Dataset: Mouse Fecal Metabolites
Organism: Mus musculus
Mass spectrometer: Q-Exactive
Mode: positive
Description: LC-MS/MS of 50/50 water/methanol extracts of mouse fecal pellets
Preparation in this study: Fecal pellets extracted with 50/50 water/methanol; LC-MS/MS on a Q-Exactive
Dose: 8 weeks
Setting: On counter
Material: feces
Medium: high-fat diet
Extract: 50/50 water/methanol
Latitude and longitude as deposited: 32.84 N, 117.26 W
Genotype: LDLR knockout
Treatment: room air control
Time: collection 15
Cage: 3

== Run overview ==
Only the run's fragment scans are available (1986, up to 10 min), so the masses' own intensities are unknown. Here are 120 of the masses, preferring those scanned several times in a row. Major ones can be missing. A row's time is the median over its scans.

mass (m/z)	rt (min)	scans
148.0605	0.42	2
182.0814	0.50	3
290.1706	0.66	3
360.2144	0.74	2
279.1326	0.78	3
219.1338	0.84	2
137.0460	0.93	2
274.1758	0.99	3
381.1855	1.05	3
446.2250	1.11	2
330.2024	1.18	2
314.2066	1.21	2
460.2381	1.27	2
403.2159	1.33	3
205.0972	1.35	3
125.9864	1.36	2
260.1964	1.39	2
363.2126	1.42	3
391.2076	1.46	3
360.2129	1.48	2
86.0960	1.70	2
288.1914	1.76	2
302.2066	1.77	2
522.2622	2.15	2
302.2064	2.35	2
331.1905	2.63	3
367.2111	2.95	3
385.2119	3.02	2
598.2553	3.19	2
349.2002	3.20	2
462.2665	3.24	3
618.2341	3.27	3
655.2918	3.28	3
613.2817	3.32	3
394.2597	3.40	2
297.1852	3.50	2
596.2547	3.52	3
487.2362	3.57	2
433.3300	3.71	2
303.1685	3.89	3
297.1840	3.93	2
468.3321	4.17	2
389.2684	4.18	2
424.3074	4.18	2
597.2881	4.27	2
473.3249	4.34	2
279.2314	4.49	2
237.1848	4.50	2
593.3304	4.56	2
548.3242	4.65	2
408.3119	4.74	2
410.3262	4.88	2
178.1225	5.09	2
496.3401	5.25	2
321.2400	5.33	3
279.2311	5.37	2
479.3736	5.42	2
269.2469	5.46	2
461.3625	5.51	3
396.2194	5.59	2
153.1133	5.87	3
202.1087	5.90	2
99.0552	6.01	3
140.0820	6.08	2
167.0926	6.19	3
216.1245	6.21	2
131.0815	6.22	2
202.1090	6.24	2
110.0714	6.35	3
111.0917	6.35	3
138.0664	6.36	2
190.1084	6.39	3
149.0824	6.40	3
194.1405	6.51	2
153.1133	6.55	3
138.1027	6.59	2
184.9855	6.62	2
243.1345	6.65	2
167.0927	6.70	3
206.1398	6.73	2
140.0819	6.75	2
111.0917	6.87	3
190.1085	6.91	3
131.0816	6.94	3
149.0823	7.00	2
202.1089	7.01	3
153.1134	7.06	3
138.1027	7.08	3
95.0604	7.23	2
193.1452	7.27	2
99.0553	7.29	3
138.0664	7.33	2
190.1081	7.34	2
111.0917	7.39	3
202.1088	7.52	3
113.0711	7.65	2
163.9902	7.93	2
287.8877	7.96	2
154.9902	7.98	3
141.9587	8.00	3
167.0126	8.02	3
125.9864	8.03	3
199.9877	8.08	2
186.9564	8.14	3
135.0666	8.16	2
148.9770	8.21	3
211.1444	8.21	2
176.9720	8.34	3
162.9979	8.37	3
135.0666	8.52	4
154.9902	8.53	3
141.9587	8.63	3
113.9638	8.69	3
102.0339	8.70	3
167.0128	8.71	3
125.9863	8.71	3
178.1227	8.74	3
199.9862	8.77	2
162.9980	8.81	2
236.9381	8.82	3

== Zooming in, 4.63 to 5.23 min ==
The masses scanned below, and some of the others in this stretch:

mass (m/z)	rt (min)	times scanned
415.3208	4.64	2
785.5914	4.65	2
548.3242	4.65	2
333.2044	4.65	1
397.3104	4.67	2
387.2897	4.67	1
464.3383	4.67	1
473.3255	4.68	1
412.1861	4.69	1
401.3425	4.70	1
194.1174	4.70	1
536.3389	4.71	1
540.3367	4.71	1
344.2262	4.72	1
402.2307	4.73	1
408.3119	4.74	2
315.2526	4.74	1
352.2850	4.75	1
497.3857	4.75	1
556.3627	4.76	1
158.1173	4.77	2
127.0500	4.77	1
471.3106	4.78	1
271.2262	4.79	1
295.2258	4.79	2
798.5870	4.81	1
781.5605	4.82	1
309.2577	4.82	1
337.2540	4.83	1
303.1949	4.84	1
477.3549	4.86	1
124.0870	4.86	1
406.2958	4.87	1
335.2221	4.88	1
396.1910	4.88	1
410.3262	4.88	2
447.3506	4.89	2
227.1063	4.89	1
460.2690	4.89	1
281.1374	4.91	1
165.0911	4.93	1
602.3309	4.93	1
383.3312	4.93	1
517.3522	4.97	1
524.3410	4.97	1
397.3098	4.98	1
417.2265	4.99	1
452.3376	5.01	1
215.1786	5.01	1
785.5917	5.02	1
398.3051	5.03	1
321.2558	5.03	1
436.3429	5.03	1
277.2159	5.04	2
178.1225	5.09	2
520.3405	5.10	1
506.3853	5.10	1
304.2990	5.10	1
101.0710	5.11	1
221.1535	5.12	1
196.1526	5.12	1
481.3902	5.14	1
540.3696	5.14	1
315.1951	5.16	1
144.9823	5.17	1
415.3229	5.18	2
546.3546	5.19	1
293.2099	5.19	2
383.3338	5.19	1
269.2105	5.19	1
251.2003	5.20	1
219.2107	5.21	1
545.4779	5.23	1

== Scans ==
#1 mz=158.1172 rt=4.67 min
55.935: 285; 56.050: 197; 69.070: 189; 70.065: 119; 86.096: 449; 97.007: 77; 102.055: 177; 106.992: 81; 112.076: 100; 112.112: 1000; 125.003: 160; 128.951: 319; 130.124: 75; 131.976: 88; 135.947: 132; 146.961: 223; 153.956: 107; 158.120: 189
Likely formula C8H15NO2 ([M+H]+, ion C8H16NO2+). Confidence 0.86.
Peak formulas, by exact mass:
- 56.050 = C3H6N+
- 69.070 = C5H9+
- 70.065 = C4H8N+
- 86.096 = C5H12N+
- 102.055 = C4H8NO2+
- 112.076 = C6H10NO+
- 112.112 = C7H14N+

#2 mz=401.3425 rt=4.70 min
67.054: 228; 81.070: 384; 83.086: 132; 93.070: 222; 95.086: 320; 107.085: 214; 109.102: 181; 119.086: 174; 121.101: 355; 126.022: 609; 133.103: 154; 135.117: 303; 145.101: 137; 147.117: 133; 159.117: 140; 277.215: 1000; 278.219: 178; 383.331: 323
The ion is C27H45O2+. Confidence 1.00.
Peak formulas, by exact mass:
- 67.054 = C5H7+
- 81.070 = C6H9+
- 83.086 = C6H11+
- 93.070 = C7H9+
- 95.086 = C7H11+
- 107.085 = C8H11+
- 109.102 = C8H13+
- 119.086 = C9H11+
- 121.101 = C9H13+
- 135.117 = C10H15+
- 145.101 = C11H13+
- 147.117 = C11H15+
- 159.117 = C12H15+
- 277.215 = C18H29O2+
- 383.331 = C27H43O+

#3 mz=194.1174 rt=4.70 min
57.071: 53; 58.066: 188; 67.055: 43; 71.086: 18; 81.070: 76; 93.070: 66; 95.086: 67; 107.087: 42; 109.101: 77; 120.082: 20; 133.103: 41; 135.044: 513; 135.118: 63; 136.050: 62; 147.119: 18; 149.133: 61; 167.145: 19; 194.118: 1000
The ion is C11H16NO2+. Confidence 1.00.
Peak formulas, by exact mass:
- 57.071 = C4H9+
- 58.066 = C3H8N+
- 67.055 = C5H7+
- 81.070 = C6H9+
- 93.070 = C7H9+
- 95.086 = C7H11+
- 107.087 = C8H11+
- 109.101 = C8H13+
- 135.044 = C8H7O2+
- 194.118 = C11H16NO2+ precursor

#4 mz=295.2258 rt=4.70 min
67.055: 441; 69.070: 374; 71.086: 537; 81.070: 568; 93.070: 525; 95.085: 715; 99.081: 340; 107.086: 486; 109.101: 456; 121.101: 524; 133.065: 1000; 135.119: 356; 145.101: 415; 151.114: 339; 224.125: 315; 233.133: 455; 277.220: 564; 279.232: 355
Likely formula C18H30O3 ([M+H]+, ion C18H31O3+). Confidence 0.88.
Peak formulas, by exact mass:
- 67.055 = C5H7+
- 69.070 = C5H9+
- 71.086 = C5H11+
- 81.070 = C6H9+
- 93.070 = C7H9+
- 95.085 = C7H11+
- 99.081 = C6H11O+
- 107.086 = C8H11+
- 109.101 = C8H13+
- 121.101 = C9H13+
- 133.065 = C9H9O+
- 145.101 = C11H13+

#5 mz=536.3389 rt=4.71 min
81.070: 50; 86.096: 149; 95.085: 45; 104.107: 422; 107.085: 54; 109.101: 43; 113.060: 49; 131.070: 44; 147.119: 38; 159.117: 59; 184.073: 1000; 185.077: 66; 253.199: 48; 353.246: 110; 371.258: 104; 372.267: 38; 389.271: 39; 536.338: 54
A weak lead: LPC 18:2;O, C26H50NO8P, [M+H]+. Confidence 0.88.
Peak formulas, by exact mass:
- 81.070 = C6H9+
- 86.096 = C5H12N+
- 95.085 = C7H11+
- 104.107 = C5H14NO+
- 107.085 = C8H11+
- 109.101 = C8H13+
- 113.060 = C6H9O2+
- 131.070 = C6H11O3+
- 159.117 = C12H15+
- 184.073 = C5H15NO4P+
- 536.338 = C26H51NO8P+ precursor

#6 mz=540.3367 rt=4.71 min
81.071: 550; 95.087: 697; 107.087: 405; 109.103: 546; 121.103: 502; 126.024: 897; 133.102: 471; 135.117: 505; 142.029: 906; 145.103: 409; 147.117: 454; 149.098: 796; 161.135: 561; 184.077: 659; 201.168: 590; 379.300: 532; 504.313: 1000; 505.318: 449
Precursor loses 2 H2O to 504.313. Low-mass fragments fit 147.117 C11H15+, 135.117 C10H15+, 133.102 C10H13+, 107.087 C8H11+, 95.087 C7H11+, 81.071 C6H9+. Formula: undetermined. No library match.

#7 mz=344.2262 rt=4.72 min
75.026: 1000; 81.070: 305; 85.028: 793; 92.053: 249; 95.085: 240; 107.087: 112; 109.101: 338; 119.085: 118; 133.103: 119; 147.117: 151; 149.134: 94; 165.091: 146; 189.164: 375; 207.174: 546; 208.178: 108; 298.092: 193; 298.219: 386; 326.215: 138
Likely formula C18H33NO3S ([M+H]+, ion C18H34NO3S+). Confidence 0.90.
Peak formulas, by exact mass:
- 75.026 = C3H7S+
- 81.070 = C6H9+
- 85.028 = C4H5O2+
- 92.053 = C3H10NS+
- 95.085 = C7H11+
- 107.087 = C8H11+
- 109.101 = C8H13+
- 119.085 = C9H11+
- 147.117 = C11H15+
- 165.091 = C10H13O2+
- 189.164 = C14H21+
- 207.174 = C14H23O+
- 298.219 = C17H32NOS+
- 326.215 = C18H32NO2S+

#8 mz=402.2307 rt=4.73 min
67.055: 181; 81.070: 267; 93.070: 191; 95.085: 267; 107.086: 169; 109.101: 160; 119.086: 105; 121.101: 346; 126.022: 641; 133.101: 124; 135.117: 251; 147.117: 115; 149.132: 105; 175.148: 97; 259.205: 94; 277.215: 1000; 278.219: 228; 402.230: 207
A weak lead: FA 18:3;O amide of taurine, C20H35NO5S, [M+H]+. Confidence 0.62.
Peak formulas, by exact mass:
- 67.055 = C5H7+
- 81.070 = C6H9+
- 93.070 = C7H9+
- 95.085 = C7H11+
- 107.086 = C8H11+
- 109.101 = C8H13+
- 119.086 = C9H11+
- 121.101 = C9H13+
- 126.022 = C2H8NO3S+
- 133.101 = C10H13+
- 135.117 = C10H15+
- 147.117 = C11H15+
- 149.132 = C11H17+
- 175.148 = C13H19+
- 259.205 = C18H27O+
- 277.215 = C18H29O2+
- 402.230 = C20H36NO5S+ precursor

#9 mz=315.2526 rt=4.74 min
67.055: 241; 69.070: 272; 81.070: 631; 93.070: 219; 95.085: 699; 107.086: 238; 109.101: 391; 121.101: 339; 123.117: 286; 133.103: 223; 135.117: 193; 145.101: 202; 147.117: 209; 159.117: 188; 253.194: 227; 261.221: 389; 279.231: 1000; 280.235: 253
Likely formula C18H34O4 ([M+H]+, ion C18H35O4+). Confidence 0.79.
Peak formulas, by exact mass:
- 67.055 = C5H7+
- 69.070 = C5H9+
- 81.070 = C6H9+
- 93.070 = C7H9+
- 95.085 = C7H11+
- 107.086 = C8H11+
- 109.101 = C8H13+
- 121.101 = C9H13+
- 123.117 = C9H15+
- 135.117 = C10H15+
- 145.101 = C11H13+
- 147.117 = C11H15+
- 159.117 = C12H15+
- 261.221 = C18H29O+
- 279.231 = C18H31O2+
Candidates for C18H34O4 [M+H]+, with the chance of each:
- 18-hydroxy-(9,10)-epoxy-octadecanoate, O=C(O)CCCCCCCC1OC1CCCCCCCCO 0.10
- not listed 0.90

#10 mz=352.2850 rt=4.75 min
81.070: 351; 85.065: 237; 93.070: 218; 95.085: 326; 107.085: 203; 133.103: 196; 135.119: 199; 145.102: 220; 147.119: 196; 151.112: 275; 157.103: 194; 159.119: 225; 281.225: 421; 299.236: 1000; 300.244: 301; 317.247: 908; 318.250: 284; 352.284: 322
Likely formula C21H34O3 ([M+NH4]+, ion C21H38NO3+). Confidence 0.90.
Peak formulas, by exact mass:
- 81.070 = C6H9+
- 85.065 = C5H9O+
- 93.070 = C7H9+
- 95.085 = C7H11+
- 107.085 = C8H11+
- 145.102 = C11H13+
- 151.112 = C10H15O+
- 281.225 = C21H29+
- 299.236 = C21H31O+
- 317.247 = C21H33O2+
- 352.284 = C21H38NO3+ precursor
Candidates for C21H34O3 [M+NH4]+, with the chance of each:
- 5alpha-pregnan-3alpha,11beta-diol-20-one, CC(=O)C1CCC2C3CCC4CC(O)CCC4(C)C3C(O)CC12C 0.14
- CC(=O)C1CCC2C3CC(O)C4CC(O)CCC4(C)C3CCC12C 0.10
- 3alpha,12alpha-Dihydroxy-5beta-pregnan-20-one, CC(=O)C1CCC2C3CCC4CC(O)CCC4(C)C3CC(O)C12C 0.04
- CC(=O)C1(O)CCC2C3CCC4CC(O)CCC4(C)C3CCC21C 0.04
- not listed 0.68

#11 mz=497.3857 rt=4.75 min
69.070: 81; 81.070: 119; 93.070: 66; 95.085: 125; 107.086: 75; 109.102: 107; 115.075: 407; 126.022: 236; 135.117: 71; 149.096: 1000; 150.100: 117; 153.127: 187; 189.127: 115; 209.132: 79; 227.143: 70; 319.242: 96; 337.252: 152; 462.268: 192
Low-mass fragments fit 135.117 C10H15+, 109.102 C8H13+, 107.086 C8H11+, 95.085 C7H11+, 93.070 C7H9+, 81.070 C6H9+, 69.070 C5H9+. Formula: undetermined. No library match.

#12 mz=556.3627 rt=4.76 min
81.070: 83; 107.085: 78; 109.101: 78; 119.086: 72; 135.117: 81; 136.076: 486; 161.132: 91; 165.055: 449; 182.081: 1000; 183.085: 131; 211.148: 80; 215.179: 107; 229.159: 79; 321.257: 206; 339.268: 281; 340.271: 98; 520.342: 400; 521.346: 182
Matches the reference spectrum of Tyr-DCA. Formula C33H49NO6, ion [M+H]+, structure CC(CCC(=O)NC(Cc1ccc(O)cc1)C(=O)O)C1CCC2C3CCC4CC(O)CCC4(C)C3CC(O)C12C. Ambiguous: Tyr-HDCA (CC(CCC(=O)NC(Cc1ccc(O)cc1)C(=O)O)C1CCC2C3CC(O)C4CC(O)CCC4(C)C3CCC12C) fits too.
Peak formulas, by exact mass:
- 81.070 = C6H9+
- 107.085 = C8H11+
- 109.101 = C8H13+
- 119.086 = C9H11+
- 135.117 = C10H15+
- 136.076 = C8H10NO+
- 161.132 = C12H17+
- 165.055 = C9H9O3+
- 182.081 = C9H12NO3+
- 211.148 = C16H19+
- 215.179 = C16H23+
- 229.159 = C16H21O+
- 321.257 = C24H33+
- 339.268 = C24H35O+
- 520.342 = C33H46NO4+

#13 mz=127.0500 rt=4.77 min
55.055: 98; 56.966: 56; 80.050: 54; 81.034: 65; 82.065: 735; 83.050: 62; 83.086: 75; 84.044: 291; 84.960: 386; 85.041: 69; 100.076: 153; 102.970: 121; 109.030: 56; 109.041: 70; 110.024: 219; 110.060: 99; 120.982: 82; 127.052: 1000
Precursor loses NH3 to 110.024, HNCO to 84.044. Low-mass fragments fit 110.024 C5H4NO2+, 85.041 C3H5N2O+, 84.044 C4H6NO+, 83.050 C5H7O+, 81.034 C5H5O+, 80.050 C5H6N+, 55.055 C4H7+. Commonly read as 84.044 (glutamate or glutamine fragment), though other structures fit. Formula: undetermined. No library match.

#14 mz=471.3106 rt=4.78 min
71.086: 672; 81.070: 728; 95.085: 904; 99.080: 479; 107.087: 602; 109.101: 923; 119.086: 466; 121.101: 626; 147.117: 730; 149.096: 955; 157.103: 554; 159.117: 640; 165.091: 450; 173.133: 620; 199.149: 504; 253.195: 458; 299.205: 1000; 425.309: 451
The ion is C29H43O5+. Confidence 0.99.
Peak formulas, by exact mass:
- 71.086 = C5H11+
- 81.070 = C6H9+
- 95.085 = C7H11+
- 99.080 = C6H11O+
- 107.087 = C8H11+
- 109.101 = C8H13+
- 119.086 = C9H11+
- 121.101 = C9H13+
- 147.117 = C11H15+
- 149.096 = C10H13O+
- 159.117 = C12H15+
- 165.091 = C10H13O2+
- 173.133 = C13H17+
- 199.149 = C15H19+
- 253.195 = C19H25+
- 425.309 = C28H41O3+

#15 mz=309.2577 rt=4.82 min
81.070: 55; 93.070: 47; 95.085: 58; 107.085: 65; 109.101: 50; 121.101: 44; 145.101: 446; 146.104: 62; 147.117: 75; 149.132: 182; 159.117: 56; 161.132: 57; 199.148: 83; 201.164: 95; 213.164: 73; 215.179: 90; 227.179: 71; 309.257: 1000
Tentative composition C23H33+. Confidence 0.58.
Peak formulas, by exact mass:
- 81.070 = C6H9+
- 93.070 = C7H9+
- 95.085 = C7H11+
- 107.085 = C8H11+
- 109.101 = C8H13+
- 121.101 = C9H13+
- 145.101 = C11H13+
- 147.117 = C11H15+
- 149.132 = C11H17+
- 159.117 = C12H15+
- 161.132 = C12H17+
- 199.148 = C15H19+
- 201.164 = C15H21+
- 213.164 = C16H21+
- 215.179 = C16H23+
- 227.179 = C17H23+
- 309.257 = C23H33+ precursor

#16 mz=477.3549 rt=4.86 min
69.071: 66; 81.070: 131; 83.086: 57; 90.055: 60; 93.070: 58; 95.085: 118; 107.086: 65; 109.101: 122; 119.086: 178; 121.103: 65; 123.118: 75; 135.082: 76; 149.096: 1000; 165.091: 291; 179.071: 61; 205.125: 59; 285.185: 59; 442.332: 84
Likely formula C29H48O5 ([M+H]+, ion C29H49O5+). Confidence 0.78.
Peak formulas, by exact mass:
- 69.071 = C5H9+
- 81.070 = C6H9+
- 83.086 = C6H11+
- 93.070 = C7H9+
- 95.085 = C7H11+
- 107.086 = C8H11+
- 109.101 = C8H13+
- 119.086 = C9H11+
- 149.096 = C10H13O+
- 165.091 = C10H13O2+
- 179.071 = C10H11O3+
Candidates for C29H48O5 [M+H]+, with the chance of each:
- CC1=C(C)C(=O)C(CCC(C)(O)CCCC(C)CCCC(C)CCCC(C)C(=O)O)=C(C)C1=O 0.11
- Cc1c(C)c2c(c(C)c1O)CCC(C)(CCCC(C)CCCC(C)(O)CCCC(C)C(=O)O)O2 (in silico) 0.07
- not listed 0.82

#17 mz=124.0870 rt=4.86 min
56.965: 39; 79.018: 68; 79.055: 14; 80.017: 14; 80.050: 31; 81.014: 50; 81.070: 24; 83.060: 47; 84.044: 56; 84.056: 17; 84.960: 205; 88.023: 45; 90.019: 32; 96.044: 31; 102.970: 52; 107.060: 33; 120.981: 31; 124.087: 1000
The ion is C6H10N3+. This scan alone may not settle the call.

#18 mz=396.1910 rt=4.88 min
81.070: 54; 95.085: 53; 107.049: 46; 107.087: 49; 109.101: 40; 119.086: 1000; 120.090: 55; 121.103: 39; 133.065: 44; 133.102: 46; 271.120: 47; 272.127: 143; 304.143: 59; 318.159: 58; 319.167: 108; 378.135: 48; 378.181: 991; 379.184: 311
Tentative composition C22H26N3O4+. Confidence 0.59.
Peak formulas, by exact mass:
- 81.070 = C6H9+
- 95.085 = C7H11+
- 107.049 = C7H7O+
- 107.087 = C8H11+
- 109.101 = C8H13+
- 119.086 = C9H11+
- 133.065 = C9H9O+
- 133.102 = C10H13+
- 272.127 = C16H18NO3+
- 304.143 = C19H18N3O+
- 318.159 = C20H20N3O+
- 378.181 = C22H24N3O3+

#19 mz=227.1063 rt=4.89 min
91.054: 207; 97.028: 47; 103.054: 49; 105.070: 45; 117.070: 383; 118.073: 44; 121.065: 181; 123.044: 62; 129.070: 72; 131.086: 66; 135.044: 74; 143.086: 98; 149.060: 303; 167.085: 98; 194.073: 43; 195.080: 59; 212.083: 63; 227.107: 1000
[M+H]+ of C15H14O2; best candidate, uncertain: Pinosylvin methyl ether, COc1cc(O)cc(C=Cc2ccccc2)c1. Confidence 0.65.
Peak formulas, by exact mass:
- 91.054 = C7H7+
- 97.028 = C5H5O2+
- 103.054 = C8H7+
- 105.070 = C8H9+
- 117.070 = C9H9+
- 121.065 = C8H9O+
- 123.044 = C7H7O2+
- 129.070 = C10H9+
- 131.086 = C10H11+
- 135.044 = C8H7O2+
- 143.086 = C11H11+
- 149.060 = C9H9O2+
- 167.085 = C13H11+
- 195.080 = C14H11O+
- 227.107 = C15H15O2+ precursor
Candidates for C15H14O2 [M+H]+, with the chance of each:
- Pinosylvin methyl ether, COc1cc(O)cc(C=Cc2ccccc2)c1 0.65
- C=C1C(OC)=CC(=O)C1C=Cc1ccccc1 0.04
- 5-methoxy-2-[(E)-2-phenylethenyl]phenol, COc1ccc(C=Cc2ccccc2)c(O)c1 0.03
- not listed 0.28

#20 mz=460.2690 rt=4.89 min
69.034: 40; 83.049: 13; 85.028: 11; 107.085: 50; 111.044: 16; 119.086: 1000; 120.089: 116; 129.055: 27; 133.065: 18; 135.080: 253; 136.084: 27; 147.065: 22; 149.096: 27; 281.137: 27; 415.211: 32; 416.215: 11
Low-mass fragments fit 119.086 C9H11+. Formula: undetermined. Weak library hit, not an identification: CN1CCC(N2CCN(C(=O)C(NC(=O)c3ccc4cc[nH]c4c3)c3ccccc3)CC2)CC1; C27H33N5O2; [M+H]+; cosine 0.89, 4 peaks.

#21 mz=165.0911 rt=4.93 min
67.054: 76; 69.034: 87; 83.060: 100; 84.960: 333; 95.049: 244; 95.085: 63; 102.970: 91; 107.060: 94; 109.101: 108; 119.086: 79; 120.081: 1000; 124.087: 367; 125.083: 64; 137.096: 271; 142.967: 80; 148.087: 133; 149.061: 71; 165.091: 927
Precursor loses CO to 137.096. Low-mass fragments fit 120.081 C8H10N+, 119.086 C9H11+, 109.101 C8H13+, 95.085 C7H11+, 67.054 C5H7+. Commonly read as 120.081 (phenylalanine immonium), though other structures fit. Formula: undetermined. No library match.

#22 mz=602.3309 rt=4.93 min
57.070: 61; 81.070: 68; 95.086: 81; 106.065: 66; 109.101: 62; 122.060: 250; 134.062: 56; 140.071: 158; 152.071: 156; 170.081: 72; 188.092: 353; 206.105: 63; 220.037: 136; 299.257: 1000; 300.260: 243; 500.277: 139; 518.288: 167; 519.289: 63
Low-mass fragments fit 109.101 C8H13+, 106.065 C7H8N+, 95.086 C7H11+, 81.070 C6H9+, 57.070 C4H9+. Candidate ion formulas, none certain: C26H53NO12P+, score 0.09. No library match.

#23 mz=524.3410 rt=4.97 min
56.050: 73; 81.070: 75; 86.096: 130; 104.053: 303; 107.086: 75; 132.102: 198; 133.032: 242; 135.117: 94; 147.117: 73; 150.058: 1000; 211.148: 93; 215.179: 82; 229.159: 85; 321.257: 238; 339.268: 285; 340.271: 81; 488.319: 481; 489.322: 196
Likely formula C29H49NO5S ([M+H]+, ion C29H50NO5S+). Confidence 0.97. Likely class: Steroids and steroid derivatives.
Peak formulas, by exact mass:
- 56.050 = C3H6N+
- 81.070 = C6H9+
- 86.096 = C5H12N+
- 104.053 = C4H10NS+
- 107.086 = C8H11+
- 132.102 = C6H14NO2+
- 133.032 = C5H9O2S+
- 135.117 = C10H15+
- 147.117 = C11H15+
- 150.058 = C5H12NO2S+
- 211.148 = C16H19+
- 215.179 = C16H23+
- 229.159 = C16H21O+
- 339.268 = C24H35O+
- 488.319 = C29H46NO3S+
Candidates for C29H49NO5S [M+H]+, with the chance of each:
- Met-DCA, CSCCC(NC(=O)CCC(C)C1CCC2C3CCC4CC(O)CCC4(C)C3CC(O)C12C)C(=O)O 0.22
- not listed 0.78

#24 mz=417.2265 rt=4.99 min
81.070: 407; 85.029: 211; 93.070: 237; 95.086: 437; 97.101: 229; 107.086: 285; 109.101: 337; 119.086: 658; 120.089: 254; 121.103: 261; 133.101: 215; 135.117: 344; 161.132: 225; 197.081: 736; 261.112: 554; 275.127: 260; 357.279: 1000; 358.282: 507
Tentative composition C24H33O6+. Another ion of the same compound would help confirm this. Confidence 0.68.
Peak formulas, by exact mass:
- 81.070 = C6H9+
- 85.029 = C4H5O2+
- 93.070 = C7H9+
- 95.086 = C7H11+
- 97.101 = C7H13+
- 107.086 = C8H11+
- 109.101 = C8H13+
- 119.086 = C9H11+
- 133.101 = C10H13+
- 135.117 = C10H15+
- 161.132 = C12H17+
- 197.081 = C10H13O4+
- 261.112 = C15H17O4+
- 275.127 = C16H19O4+

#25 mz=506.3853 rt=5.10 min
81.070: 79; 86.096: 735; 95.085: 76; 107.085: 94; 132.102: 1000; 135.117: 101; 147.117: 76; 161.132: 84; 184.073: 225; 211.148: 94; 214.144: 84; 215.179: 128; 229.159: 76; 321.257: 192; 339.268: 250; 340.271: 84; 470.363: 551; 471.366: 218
Likely formula C30H51NO5 ([M+H]+, ion C30H52NO5+). Confidence 0.99. Likely class: Steroids and steroid derivatives.
Peak formulas, by exact mass:
- 81.070 = C6H9+
- 86.096 = C5H12N+
- 95.085 = C7H11+
- 107.085 = C8H11+
- 132.102 = C6H14NO2+
- 135.117 = C10H15+
- 147.117 = C11H15+
- 161.132 = C12H17+
- 211.148 = C16H19+
- 214.144 = C11H20NO3+
- 215.179 = C16H23+
- 229.159 = C16H21O+
- 470.363 = C30H48NO3+
Candidates for C30H51NO5 [M+H]+, with the chance of each:
- leucinodeoxycholic acid, CC(C)CC(NC(=O)CCC(C)C1CCC2C3CCC4CC(O)CCC4(C)C3CC(O)C12C)C(=O)O 0.49
- Ile-DCA, CCC(C)C(NC(=O)CCC(C)C1CCC2C3CCC4CC(O)CCC4(C)C3CC(O)C12C)C(=O)O 0.11
- Leucine conjugated chenodeoxycholic acid, CC(C)CC(NC(=O)CCC(C)C1CCC2C3C(O)CC4CC(O)CCC4(C)C3CCC12C)C(=O)O 0.03
- not listed 0.37

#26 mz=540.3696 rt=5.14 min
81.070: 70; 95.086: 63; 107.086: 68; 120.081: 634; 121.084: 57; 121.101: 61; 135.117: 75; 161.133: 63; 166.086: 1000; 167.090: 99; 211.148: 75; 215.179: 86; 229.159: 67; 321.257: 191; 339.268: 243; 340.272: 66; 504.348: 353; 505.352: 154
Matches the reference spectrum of Phe-DCA. Formula C33H49NO5, ion [M+H]+, structure CC(CCC(=O)NC(Cc1ccccc1)C(=O)O)C1CCC2C3CCC4CC(O)CCC4(C)C3CC(O)C12C. Ambiguous: Phe-HDCA (CC(CCC(=O)NC(Cc1ccccc1)C(=O)O)C1CCC2C3CC(O)C4CC(O)CCC4(C)C3CCC12C) fits too.
Peak formulas, by exact mass:
- 81.070 = C6H9+
- 95.086 = C7H11+
- 107.086 = C8H11+
- 120.081 = C8H10N+
- 121.101 = C9H13+
- 135.117 = C10H15+
- 161.133 = C12H17+
- 166.086 = C9H12NO2+
- 211.148 = C16H19+
- 215.179 = C16H23+
- 229.159 = C16H21O+
- 321.257 = C24H33+
- 339.268 = C24H35O+
- 504.348 = C33H46NO3+

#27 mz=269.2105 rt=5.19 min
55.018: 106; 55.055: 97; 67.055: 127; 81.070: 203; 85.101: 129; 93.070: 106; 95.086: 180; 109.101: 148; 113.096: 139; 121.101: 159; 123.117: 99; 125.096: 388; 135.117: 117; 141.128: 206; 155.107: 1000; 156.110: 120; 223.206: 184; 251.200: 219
A weak lead: FA 16:2;O, C16H28O3, [M+H]+. Confidence 0.55.
Peak formulas, by exact mass:
- 55.018 = C3H3O+
- 55.055 = C4H7+
- 67.055 = C5H7+
- 81.070 = C6H9+
- 85.101 = C6H13+
- 93.070 = C7H9+
- 95.086 = C7H11+
- 109.101 = C8H13+
- 113.096 = C7H13O+
- 121.101 = C9H13+
- 123.117 = C9H15+
- 125.096 = C8H13O+
- 135.117 = C10H15+
- 141.128 = C9H17O+
- 155.107 = C9H15O2+
- 223.206 = C15H27O+
- 251.200 = C16H27O2+

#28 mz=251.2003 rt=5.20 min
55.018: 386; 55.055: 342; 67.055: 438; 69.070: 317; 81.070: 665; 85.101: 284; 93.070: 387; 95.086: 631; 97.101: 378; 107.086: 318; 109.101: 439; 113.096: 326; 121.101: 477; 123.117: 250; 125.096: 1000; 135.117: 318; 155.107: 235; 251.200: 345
Comes out with scan 27, and together they fit one molecule, C16H28O3, as [M+H]+ there and [M+H-H2O]+ here. The ion is then C16H27O2+.
Peak formulas, by exact mass:
- 55.018 = C3H3O+
- 55.055 = C4H7+
- 67.055 = C5H7+
- 69.070 = C5H9+
- 81.070 = C6H9+
- 85.101 = C6H13+
- 93.070 = C7H9+
- 95.086 = C7H11+
- 97.101 = C7H13+
- 107.086 = C8H11+
- 109.101 = C8H13+
- 113.096 = C7H13O+
- 121.101 = C9H13+
- 123.117 = C9H15+
- 125.096 = C8H13O+
- 135.117 = C10H15+
- 155.107 = C9H15O2+
- 251.200 = C16H27O2+ precursor

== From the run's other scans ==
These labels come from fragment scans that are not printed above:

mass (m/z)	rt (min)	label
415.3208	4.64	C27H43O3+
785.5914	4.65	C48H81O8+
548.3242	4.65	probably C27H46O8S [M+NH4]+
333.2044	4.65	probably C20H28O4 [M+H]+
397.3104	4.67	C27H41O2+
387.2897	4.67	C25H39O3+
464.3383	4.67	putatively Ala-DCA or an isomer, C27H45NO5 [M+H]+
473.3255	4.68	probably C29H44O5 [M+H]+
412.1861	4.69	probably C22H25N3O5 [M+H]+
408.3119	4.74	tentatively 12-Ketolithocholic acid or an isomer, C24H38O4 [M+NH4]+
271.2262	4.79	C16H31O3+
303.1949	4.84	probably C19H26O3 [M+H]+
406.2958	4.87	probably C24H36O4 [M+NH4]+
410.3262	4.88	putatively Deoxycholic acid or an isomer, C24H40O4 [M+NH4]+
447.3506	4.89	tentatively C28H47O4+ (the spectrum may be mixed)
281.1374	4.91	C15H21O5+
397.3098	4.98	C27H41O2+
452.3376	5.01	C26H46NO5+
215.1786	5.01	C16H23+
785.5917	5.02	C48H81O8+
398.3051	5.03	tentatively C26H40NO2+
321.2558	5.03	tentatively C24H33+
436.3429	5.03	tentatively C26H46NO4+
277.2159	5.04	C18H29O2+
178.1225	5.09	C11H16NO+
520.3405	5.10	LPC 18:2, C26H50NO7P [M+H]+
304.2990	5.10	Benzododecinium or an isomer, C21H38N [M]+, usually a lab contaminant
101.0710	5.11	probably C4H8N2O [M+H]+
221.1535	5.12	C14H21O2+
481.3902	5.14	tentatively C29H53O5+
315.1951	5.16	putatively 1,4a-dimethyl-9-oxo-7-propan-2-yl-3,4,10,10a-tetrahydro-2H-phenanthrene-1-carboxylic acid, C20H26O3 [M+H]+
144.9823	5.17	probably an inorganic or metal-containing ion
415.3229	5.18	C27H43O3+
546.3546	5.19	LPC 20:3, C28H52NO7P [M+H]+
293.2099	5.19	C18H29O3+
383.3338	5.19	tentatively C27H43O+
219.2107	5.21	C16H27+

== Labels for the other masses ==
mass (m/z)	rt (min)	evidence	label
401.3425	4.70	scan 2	C27H45O2+
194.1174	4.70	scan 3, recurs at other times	C11H16NO2+ (perhaps background, or a peak's tail)
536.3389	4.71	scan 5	tentatively LPC 18:2;O, C26H50NO8P [M+H]+
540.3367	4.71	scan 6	unknown
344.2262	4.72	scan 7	probably C18H33NO3S [M+H]+
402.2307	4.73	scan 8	tentatively FA 18:3;O amide of taurine, C20H35NO5S [M+H]+
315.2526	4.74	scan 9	probably C18H34O4 [M+H]+
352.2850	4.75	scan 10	probably C21H34O3 [M+NH4]+
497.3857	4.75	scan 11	unknown
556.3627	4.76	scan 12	putatively Tyr-DCA or an isomer, C33H49NO6 [M+H]+
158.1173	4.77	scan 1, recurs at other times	probably C8H15NO2 [M+H]+ (perhaps background, or a peak's tail)
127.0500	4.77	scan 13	unknown
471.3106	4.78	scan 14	C29H43O5+
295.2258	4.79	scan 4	probably C18H30O3 [M+H]+
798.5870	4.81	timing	probably [2M+NH4]+ of the molecule that gives 408.3119 (tentatively 12-Ketolithocholic acid or an isomer)
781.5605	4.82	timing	probably [2M+H]+ of the molecule that gives 408.3119 (tentatively 12-Ketolithocholic acid or an isomer)
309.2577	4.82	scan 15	tentatively C23H33+
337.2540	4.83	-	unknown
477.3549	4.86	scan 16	probably C29H48O5 [M+H]+
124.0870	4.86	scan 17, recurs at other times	probably C6H10N3+ (perhaps background, or a peak's tail)
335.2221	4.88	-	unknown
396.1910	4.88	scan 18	tentatively C22H26N3O4+
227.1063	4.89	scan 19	tentatively Pinosylvin methyl ether, C15H14O2 [M+H]+
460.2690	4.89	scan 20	unknown
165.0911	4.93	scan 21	unknown
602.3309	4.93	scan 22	unknown
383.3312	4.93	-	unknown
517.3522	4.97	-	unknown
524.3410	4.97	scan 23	probably C29H49NO5S [M+H]+
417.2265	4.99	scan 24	tentatively C24H33O6+
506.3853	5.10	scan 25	probably C30H51NO5 [M+H]+
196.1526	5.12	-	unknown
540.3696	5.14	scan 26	putatively Phe-DCA or an isomer, C33H49NO5 [M+H]+
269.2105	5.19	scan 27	tentatively FA 16:2;O, C16H28O3 [M+H]+
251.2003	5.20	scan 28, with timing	probably [M+H-H2O]+ of the molecule that gives 269.2105 (tentatively FA 16:2;O)
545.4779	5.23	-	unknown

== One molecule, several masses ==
- At 4.74 min, 3 masses probably come from one molecule, tentatively 12-Ketolithocholic acid or an isomer (C24H38O4): 408.3119 [M+NH4]+, 781.5605 [2M+H]+ and 798.5870 [2M+NH4]+.
- At 5.19 min, 2 masses probably come from one molecule, tentatively FA 16:2;O (C16H28O3): 269.2105 [M+H]+ and 251.2003 [M+H-H2O]+.